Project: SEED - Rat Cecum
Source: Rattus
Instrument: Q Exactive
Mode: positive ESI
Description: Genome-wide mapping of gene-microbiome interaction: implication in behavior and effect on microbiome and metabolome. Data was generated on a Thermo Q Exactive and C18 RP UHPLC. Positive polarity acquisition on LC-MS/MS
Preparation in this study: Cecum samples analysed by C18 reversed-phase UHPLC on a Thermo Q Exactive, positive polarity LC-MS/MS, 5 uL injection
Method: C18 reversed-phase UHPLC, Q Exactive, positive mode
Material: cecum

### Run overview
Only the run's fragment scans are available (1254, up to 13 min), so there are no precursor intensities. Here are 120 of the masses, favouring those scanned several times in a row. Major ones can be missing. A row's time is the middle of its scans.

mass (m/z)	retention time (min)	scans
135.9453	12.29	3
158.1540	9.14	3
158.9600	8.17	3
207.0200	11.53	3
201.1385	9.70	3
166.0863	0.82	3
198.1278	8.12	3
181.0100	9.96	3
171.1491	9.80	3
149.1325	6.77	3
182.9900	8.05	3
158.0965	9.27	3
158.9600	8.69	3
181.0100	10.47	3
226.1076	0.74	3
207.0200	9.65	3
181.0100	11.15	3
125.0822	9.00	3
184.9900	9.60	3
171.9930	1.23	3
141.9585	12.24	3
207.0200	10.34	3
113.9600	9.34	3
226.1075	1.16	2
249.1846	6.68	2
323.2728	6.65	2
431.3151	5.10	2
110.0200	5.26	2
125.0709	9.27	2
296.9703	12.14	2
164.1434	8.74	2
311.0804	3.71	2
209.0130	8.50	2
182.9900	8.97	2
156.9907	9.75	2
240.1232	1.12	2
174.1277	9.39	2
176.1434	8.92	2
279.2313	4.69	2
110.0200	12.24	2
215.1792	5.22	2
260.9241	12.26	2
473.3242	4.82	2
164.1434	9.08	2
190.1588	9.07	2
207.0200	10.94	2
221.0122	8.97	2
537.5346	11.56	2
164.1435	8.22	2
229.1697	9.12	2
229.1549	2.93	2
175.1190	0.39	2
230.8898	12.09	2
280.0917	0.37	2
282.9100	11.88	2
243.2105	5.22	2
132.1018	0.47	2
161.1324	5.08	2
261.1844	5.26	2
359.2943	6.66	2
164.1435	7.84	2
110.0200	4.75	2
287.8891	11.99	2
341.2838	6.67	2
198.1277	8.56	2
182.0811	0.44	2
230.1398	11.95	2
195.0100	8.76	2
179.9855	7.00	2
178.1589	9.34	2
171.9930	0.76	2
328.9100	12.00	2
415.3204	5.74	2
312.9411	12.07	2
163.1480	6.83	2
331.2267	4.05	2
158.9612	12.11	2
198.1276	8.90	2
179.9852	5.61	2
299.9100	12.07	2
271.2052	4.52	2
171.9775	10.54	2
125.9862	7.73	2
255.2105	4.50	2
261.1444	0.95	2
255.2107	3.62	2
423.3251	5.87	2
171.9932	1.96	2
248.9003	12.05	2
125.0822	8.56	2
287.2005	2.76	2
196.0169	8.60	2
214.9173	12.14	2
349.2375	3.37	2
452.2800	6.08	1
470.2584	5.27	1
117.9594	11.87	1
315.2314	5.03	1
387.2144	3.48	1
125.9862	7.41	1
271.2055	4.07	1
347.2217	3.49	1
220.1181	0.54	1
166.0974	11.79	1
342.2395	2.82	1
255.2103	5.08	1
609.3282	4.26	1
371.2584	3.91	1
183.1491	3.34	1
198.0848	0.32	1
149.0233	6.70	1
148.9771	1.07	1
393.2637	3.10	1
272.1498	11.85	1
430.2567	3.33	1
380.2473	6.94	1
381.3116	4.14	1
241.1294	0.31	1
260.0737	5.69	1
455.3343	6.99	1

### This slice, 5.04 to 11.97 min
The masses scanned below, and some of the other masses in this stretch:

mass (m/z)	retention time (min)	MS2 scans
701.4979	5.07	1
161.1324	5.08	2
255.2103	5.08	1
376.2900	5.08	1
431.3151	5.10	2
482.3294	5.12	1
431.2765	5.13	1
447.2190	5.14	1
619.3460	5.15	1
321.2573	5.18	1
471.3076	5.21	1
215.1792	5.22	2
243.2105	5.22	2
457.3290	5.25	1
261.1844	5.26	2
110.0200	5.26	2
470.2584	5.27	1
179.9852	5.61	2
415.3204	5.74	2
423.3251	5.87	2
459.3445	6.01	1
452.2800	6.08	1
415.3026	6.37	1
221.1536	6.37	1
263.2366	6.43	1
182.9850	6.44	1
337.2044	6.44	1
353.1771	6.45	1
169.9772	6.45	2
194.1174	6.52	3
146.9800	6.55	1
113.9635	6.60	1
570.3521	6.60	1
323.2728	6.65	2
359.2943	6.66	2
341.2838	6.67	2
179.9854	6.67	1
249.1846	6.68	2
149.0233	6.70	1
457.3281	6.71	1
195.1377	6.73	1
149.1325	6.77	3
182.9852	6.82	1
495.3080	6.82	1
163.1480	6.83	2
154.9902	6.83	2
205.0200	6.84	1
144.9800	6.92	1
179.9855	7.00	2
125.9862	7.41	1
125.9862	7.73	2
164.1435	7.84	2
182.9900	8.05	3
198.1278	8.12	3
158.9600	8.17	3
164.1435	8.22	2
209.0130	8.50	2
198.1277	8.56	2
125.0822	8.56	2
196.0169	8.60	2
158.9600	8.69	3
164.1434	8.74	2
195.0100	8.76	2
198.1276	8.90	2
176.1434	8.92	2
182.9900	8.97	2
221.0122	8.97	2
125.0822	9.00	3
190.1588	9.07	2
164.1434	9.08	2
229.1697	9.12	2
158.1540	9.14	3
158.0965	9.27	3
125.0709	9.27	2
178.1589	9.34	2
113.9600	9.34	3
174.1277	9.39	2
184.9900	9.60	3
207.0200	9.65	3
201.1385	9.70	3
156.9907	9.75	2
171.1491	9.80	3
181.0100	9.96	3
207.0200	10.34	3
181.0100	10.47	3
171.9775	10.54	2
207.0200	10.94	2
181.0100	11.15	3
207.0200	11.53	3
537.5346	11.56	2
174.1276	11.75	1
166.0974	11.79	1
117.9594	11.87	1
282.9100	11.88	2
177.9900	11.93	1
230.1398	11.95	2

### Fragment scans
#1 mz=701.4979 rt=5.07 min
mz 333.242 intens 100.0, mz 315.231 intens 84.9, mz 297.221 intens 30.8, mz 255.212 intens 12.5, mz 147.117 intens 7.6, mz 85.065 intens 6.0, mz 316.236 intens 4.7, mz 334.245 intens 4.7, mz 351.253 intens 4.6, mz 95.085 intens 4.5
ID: Tentative composition C42H69O8+. Class: Steroids and steroid derivatives.
Fragment ions: 351.253: C21H35O4+; 333.242: C21H33O3+; 315.231: C21H31O2+; 297.221: C21H29O+; 255.212: C19H27+; 147.117: C11H15+; 95.085: C7H11+; 85.065: C5H9O+

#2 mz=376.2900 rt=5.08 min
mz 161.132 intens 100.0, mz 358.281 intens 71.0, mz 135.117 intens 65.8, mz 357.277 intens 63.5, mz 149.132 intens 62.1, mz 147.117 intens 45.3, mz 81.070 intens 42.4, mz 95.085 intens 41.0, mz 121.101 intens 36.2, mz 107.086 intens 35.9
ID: By mass alone: 161.132 C12H17+, 149.132 C11H17+, 147.117 C11H15+, 135.117 C10H15+, 121.101 C9H13+, 107.086 C8H11+, 95.085 C7H11+, 81.070 C6H9+.

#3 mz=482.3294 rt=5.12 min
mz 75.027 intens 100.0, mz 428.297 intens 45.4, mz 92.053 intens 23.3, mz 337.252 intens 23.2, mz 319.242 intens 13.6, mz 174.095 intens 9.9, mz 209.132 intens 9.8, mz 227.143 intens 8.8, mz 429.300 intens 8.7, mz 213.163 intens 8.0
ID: [M+H]+ of C27H47NO4S; best candidate, uncertain: CSCCNC(=O)CCC(C)C1CCC2C3C(O)CC4CC(O)CCC4(C)C3CC(O)C12C. Class: Steroids and steroid derivatives.
Fragment ions: 428.297: C27H42NOS+; 337.252: C24H33O+; 319.242: C24H31+; 227.143: C16H19O+; 213.163: C16H21+; 209.132: C16H17+; 174.095: C8H16NOS+; 92.053: C3H10NS+; 75.027: C3H7S+
Chance of each structure for C27H47NO4S [M+H]+: CSCCNC(=O)CCC(C)C1CCC2C3C(O)CC4CC(O)CCC4(C)C3CC(O)C12C: 52%; CSCCNC(=O)CCC(C)C1CCC2C3C(O)C(O)C4CC(O)CCC4(C)C3CCC12C: 23%; none of these: 25%

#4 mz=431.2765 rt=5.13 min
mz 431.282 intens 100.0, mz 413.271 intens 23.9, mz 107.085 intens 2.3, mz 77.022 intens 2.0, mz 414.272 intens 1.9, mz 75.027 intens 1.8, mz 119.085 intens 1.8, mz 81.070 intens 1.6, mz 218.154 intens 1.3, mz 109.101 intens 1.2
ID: By mass alone: 119.085 C9H11+, 107.085 C8H11+, 81.070 C6H9+.

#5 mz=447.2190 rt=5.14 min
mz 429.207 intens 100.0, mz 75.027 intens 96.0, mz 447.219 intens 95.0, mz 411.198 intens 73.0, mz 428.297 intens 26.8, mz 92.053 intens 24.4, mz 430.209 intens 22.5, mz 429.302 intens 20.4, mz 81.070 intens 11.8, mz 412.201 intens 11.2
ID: Precursor loses 2 H2O to 411.198. By mass alone: 81.070 C6H9+.

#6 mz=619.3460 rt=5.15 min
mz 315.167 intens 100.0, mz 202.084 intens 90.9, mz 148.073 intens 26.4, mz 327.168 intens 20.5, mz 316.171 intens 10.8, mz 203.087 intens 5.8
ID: [M+Na]+ of C33H48N4O6, probably Stercobilinogen, CCC1C(=O)NC(Cc2[nH]c(Cc3[nH]c(CC4NC(=O)C(C)C4CC)c(C)c3CCC(=O)O)c(CCC(=O)O)c2C)C1C.
Fragment ions: 202.084: C10H13NNaO2+; 148.073: C7H11NNaO+
Chance of each structure for C33H48N4O6 [M+Na]+: Stercobilinogen, CCC1C(=O)NC(Cc2[nH]c(Cc3[nH]c(CC4NC(=O)C(C)C4CC)c(C)c3CCC(=O)O)c(CCC(=O)O)c2C)C1C: 77%; none of these: 23%

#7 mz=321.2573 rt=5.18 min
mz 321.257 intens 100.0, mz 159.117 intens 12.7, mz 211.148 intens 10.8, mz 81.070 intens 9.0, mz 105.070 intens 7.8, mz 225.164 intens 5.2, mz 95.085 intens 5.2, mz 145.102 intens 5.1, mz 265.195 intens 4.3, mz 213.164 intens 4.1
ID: Tentative composition C24H33+.
Fragment ions: 321.257: C24H33+ (precursor); 265.195: C20H25+; 225.164: C17H21+; 213.164: C16H21+; 211.148: C16H19+; 159.117: C12H15+; 145.102: C11H13+; 105.070: C8H9+; 95.085: C7H11+; 81.070: C6H9+

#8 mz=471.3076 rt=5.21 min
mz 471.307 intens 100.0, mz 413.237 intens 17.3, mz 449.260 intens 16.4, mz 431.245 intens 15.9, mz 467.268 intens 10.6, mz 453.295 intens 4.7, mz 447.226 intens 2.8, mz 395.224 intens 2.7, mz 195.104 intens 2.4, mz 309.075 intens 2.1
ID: Tentative composition C27H44NaO5+. This scan alone may not settle the call.

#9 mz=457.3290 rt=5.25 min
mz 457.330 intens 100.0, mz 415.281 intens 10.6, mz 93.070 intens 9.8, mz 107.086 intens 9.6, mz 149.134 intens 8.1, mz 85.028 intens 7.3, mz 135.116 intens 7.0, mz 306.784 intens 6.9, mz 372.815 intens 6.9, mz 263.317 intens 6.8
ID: Tentative composition C29H45O4+. This scan alone may not settle the call.

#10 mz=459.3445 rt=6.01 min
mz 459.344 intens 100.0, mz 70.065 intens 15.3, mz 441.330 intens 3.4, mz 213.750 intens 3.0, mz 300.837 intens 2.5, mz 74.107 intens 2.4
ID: By mass alone: 70.065 C4H8N+. Often a marker: 70.065 (proline immonium); isomers are possible.

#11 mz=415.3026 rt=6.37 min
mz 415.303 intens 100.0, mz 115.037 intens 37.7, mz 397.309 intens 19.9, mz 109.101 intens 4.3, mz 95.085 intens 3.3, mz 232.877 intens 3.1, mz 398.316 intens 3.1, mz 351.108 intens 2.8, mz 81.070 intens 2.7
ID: Tentative composition C21H44NaO6+. This scan alone may not settle the call.
Fragment ions: 415.303: C21H44NaO6+ (precursor); 115.037: C3H8NaO3+; 109.101: C8H13+; 95.085: C7H11+; 81.070: C6H9+

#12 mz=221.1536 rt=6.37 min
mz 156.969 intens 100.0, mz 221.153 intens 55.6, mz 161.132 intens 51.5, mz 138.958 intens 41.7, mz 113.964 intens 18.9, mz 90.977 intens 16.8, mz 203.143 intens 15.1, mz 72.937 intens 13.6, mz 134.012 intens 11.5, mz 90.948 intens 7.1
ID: Tentative composition C14H21O2+. Much of the strong signal is not assigned to this ion.

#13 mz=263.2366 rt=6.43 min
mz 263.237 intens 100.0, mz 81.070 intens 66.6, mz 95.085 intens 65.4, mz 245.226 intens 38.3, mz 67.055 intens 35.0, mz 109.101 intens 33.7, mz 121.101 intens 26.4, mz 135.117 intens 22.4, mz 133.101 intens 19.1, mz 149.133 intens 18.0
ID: The ion is C18H31O+. Class: Fatty Acyls.
Fragment ions: 263.237: C18H31O+ (precursor); 245.226: C18H29+; 149.133: C11H17+; 135.117: C10H15+; 133.101: C10H13+; 121.101: C9H13+; 109.101: C8H13+; 95.085: C7H11+; 81.070: C6H9+; 67.055: C5H7+

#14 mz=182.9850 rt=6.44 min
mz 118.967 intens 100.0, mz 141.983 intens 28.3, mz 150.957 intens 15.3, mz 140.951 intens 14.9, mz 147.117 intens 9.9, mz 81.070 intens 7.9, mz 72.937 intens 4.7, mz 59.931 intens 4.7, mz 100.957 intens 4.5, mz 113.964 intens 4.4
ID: Reads as inorganic or metal-containing ion.

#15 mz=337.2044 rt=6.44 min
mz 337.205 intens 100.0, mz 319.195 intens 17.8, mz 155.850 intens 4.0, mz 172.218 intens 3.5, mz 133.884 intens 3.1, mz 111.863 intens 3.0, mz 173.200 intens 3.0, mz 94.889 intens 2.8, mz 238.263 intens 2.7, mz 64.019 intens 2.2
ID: By mass alone: 64.019 C4H2N+. Candidate ion formulas, none certain: C17H29N4OS+ 0.25.

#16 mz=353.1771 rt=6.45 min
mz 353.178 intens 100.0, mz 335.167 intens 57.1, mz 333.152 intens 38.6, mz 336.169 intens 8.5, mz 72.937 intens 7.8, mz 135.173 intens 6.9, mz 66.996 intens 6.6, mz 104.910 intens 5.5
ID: Tentative composition C20H22FN4O+. This scan alone may not settle the call.

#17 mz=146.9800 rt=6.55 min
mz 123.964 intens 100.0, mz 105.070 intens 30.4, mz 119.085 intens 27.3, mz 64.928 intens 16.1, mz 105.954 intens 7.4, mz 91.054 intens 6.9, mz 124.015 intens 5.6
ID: Reads as inorganic or metal-containing ion. This scan alone may not settle the call.

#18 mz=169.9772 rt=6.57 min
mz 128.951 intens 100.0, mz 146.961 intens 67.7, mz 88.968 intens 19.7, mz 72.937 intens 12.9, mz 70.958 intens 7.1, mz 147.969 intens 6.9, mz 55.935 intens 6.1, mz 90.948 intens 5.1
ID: Reads as inorganic or metal-containing ion.

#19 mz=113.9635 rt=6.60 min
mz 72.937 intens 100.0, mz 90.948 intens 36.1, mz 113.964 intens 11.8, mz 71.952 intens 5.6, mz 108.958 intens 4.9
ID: Likely iron adduct ion: FeC2H4NO+.

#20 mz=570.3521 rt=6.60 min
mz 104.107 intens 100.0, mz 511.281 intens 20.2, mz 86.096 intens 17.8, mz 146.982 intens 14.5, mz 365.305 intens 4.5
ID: A weak lead: LPC 20:2, C28H54NO7P, [M+Na]+.
Fragment ions: 511.281: C25H45NaO7P+; 365.305: C23H41O3+; 146.982: C2H5NaO4P+; 104.107: C5H14NO+; 86.096: C5H12N+

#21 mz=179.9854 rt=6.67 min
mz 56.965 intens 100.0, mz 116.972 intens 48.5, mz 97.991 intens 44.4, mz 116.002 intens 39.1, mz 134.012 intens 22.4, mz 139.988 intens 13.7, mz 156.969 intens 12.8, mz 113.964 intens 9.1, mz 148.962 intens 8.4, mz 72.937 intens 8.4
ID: Reads as inorganic or metal-containing ion.

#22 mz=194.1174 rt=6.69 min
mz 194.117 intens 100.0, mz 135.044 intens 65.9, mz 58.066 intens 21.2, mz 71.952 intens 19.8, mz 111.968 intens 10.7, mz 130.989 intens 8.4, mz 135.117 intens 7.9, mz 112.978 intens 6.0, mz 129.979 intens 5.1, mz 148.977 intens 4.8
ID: C11H16NO2+; most likely C11H16NO2 as [M]+. No structure assigned.
Fragment ions: 194.117: C11H16NO2+ (precursor); 135.117: C10H15+; 135.044: C8H7O2+; 58.066: C3H8N+
Chance of each structure for C11H16NO2 [M]+: (4-carboxyphenyl)methyl-trimethylazanium, C[N+](C)(C)Cc1ccc(C(=O)O)cc1: 48%; (3-carboxyphenyl)methyl-trimethylazanium, C[N+](C)(C)Cc1cccc(C(=O)O)c1: 3%; none of these: 49%

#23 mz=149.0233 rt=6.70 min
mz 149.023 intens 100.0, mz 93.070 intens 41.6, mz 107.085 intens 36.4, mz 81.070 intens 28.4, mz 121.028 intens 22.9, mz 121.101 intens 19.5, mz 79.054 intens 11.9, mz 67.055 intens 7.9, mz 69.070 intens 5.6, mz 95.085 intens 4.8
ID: The ion is C8H5O3+.

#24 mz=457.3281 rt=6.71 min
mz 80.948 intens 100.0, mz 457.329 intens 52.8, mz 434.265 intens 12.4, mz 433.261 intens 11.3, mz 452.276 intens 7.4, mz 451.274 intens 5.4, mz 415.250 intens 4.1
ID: Tentative composition C27H46NaO4+. This ion alone may not settle the call. Much of the strong signal is not assigned to this ion.

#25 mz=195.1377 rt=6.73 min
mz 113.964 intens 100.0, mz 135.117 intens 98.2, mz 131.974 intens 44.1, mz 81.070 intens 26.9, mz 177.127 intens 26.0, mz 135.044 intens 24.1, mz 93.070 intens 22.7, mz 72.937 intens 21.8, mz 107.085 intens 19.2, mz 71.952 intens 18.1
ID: C12H19O2+; most likely C12H18O2 as [M+H]+. No structure assigned. Class: Lactones.
Fragment ions: 177.127: C12H17O+; 135.117: C10H15+; 107.085: C8H11+; 93.070: C7H9+; 81.070: C6H9+

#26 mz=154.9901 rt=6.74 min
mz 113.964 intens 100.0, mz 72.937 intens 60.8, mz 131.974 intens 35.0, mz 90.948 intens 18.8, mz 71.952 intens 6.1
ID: Reads as inorganic or metal-containing ion.

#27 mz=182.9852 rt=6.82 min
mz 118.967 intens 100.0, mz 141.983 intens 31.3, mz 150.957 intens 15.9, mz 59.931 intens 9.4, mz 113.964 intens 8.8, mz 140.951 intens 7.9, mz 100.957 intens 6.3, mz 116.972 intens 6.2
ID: Reads as inorganic or metal-containing ion.

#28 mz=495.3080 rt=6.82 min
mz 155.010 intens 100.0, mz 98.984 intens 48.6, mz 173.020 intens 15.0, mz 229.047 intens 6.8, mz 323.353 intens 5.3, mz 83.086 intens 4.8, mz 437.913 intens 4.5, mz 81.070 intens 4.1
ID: C24H48O8P+; most likely C24H47O8P as [M+H]+. No structure assigned. Class: Glycerophospholipids.
Fragment ions: 229.047: C6H14O7P+; 173.020: C3H10O6P+; 155.010: C3H8O5P+; 98.984: H4O4P+; 83.086: C6H11+; 81.070: C6H9+

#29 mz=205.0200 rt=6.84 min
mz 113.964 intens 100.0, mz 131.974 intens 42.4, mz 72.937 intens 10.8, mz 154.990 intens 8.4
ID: Reads as inorganic or metal-containing ion.

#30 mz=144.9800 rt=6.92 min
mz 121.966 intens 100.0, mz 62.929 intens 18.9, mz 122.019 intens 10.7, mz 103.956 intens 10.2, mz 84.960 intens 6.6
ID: Reads as inorganic or metal-containing ion.

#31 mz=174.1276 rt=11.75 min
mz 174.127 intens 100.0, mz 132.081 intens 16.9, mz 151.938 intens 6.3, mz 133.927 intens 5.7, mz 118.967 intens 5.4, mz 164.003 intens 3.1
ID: C12H16N+; most likely C12H15N as [M+H]+. No structure assigned.

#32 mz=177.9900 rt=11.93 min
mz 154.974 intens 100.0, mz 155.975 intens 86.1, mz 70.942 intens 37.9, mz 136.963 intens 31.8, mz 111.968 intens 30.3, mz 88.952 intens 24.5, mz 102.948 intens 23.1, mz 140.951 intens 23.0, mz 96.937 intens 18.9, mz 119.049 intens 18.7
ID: Reads as inorganic or metal-containing ion.

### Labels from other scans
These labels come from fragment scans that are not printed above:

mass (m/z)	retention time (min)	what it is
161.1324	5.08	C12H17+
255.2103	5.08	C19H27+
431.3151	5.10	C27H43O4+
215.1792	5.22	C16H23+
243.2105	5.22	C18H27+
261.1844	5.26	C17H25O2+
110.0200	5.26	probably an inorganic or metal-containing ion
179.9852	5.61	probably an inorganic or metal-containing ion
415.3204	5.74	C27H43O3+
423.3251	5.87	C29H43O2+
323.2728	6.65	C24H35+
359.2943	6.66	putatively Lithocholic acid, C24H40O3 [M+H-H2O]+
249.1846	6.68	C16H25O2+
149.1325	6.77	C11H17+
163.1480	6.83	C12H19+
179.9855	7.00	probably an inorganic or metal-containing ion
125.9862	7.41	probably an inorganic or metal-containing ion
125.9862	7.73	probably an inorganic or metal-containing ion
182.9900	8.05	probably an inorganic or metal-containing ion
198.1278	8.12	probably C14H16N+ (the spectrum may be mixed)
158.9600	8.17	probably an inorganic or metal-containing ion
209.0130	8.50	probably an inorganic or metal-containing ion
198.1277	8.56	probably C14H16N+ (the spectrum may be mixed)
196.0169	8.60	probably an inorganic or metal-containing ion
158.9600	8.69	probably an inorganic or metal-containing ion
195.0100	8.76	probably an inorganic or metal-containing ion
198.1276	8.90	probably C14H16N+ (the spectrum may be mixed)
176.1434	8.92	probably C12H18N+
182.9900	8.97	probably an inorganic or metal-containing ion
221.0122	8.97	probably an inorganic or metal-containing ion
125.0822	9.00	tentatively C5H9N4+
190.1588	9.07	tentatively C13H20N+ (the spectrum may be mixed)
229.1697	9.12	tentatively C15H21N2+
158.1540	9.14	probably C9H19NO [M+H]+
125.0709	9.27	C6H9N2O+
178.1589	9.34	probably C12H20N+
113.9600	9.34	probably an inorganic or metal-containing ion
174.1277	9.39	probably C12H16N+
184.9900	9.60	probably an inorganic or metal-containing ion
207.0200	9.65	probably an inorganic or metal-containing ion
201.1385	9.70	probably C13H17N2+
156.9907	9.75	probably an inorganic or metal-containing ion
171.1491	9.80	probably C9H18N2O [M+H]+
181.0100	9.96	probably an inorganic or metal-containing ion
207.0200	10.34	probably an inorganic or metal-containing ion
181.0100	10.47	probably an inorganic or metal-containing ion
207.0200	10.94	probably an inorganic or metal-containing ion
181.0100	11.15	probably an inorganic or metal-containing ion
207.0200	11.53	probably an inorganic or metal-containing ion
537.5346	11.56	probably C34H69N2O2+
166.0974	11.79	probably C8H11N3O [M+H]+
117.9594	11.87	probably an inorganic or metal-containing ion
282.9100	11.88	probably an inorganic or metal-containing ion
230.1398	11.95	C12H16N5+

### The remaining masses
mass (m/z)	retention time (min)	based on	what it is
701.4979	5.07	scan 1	tentatively C42H69O8+
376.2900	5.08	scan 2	unknown
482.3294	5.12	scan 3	tentatively CSCCNC(=O)CCC(C)C1CCC2C3C(O)CC4CC(O)CCC4(C)C3CC(O)C12C, C27H47NO4S [M+H]+
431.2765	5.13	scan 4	unknown
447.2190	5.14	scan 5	unknown
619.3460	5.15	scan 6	likely Stercobilinogen, C33H48N4O6 [M+Na]+
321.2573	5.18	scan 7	tentatively C24H33+
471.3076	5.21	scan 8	tentatively C27H44NaO5+
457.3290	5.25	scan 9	tentatively C29H45O4+
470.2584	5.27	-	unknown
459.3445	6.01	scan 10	unknown
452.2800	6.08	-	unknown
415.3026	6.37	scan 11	tentatively C21H44NaO6+
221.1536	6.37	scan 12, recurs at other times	tentatively C14H21O2+ (the spectrum may be mixed) (perhaps background, or a peak's tail)
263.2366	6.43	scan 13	C18H31O+
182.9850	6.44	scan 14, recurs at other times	probably an inorganic or metal-containing ion (perhaps background, or a peak's tail)
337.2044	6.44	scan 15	unknown
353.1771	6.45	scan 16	tentatively C20H22FN4O+
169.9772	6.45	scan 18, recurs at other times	probably an inorganic or metal-containing ion (perhaps background, or a peak's tail)
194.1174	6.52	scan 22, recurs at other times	probably C11H16NO2 [M]+ (perhaps background, or a peak's tail)
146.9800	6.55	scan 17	probably an inorganic or metal-containing ion
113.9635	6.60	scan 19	probably an iron adduct ion
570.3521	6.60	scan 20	tentatively LPC 20:2, C28H54NO7P [M+Na]+
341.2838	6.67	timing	probably [M+H-2H2O]+ of the molecule that gives 359.2943 (putatively Lithocholic acid)
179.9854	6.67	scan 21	probably an inorganic or metal-containing ion
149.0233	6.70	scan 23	probably C8H5O3+
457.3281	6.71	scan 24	tentatively C27H46NaO4+ (the spectrum may be mixed)
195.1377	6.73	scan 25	probably C12H18O2 [M+H]+
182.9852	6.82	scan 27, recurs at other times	probably an inorganic or metal-containing ion (perhaps background, or a peak's tail)
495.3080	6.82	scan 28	probably C24H47O8P [M+H]+
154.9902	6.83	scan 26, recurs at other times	probably an inorganic or metal-containing ion (perhaps background, or a peak's tail)
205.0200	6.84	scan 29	probably an inorganic or metal-containing ion
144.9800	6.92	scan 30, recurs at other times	probably an inorganic or metal-containing ion (perhaps background, or a peak's tail)
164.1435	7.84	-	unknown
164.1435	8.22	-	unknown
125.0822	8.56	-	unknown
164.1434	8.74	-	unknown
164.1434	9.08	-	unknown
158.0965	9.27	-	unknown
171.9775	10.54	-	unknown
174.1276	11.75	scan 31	probably C12H15N [M+H]+
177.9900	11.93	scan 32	probably an inorganic or metal-containing ion

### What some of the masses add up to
- At 6.66 min, 2 masses probably come from one molecule, putatively Lithocholic acid (C24H40O3): 359.2943 [M+H-H2O]+ and 341.2838 [M+H-2H2O]+.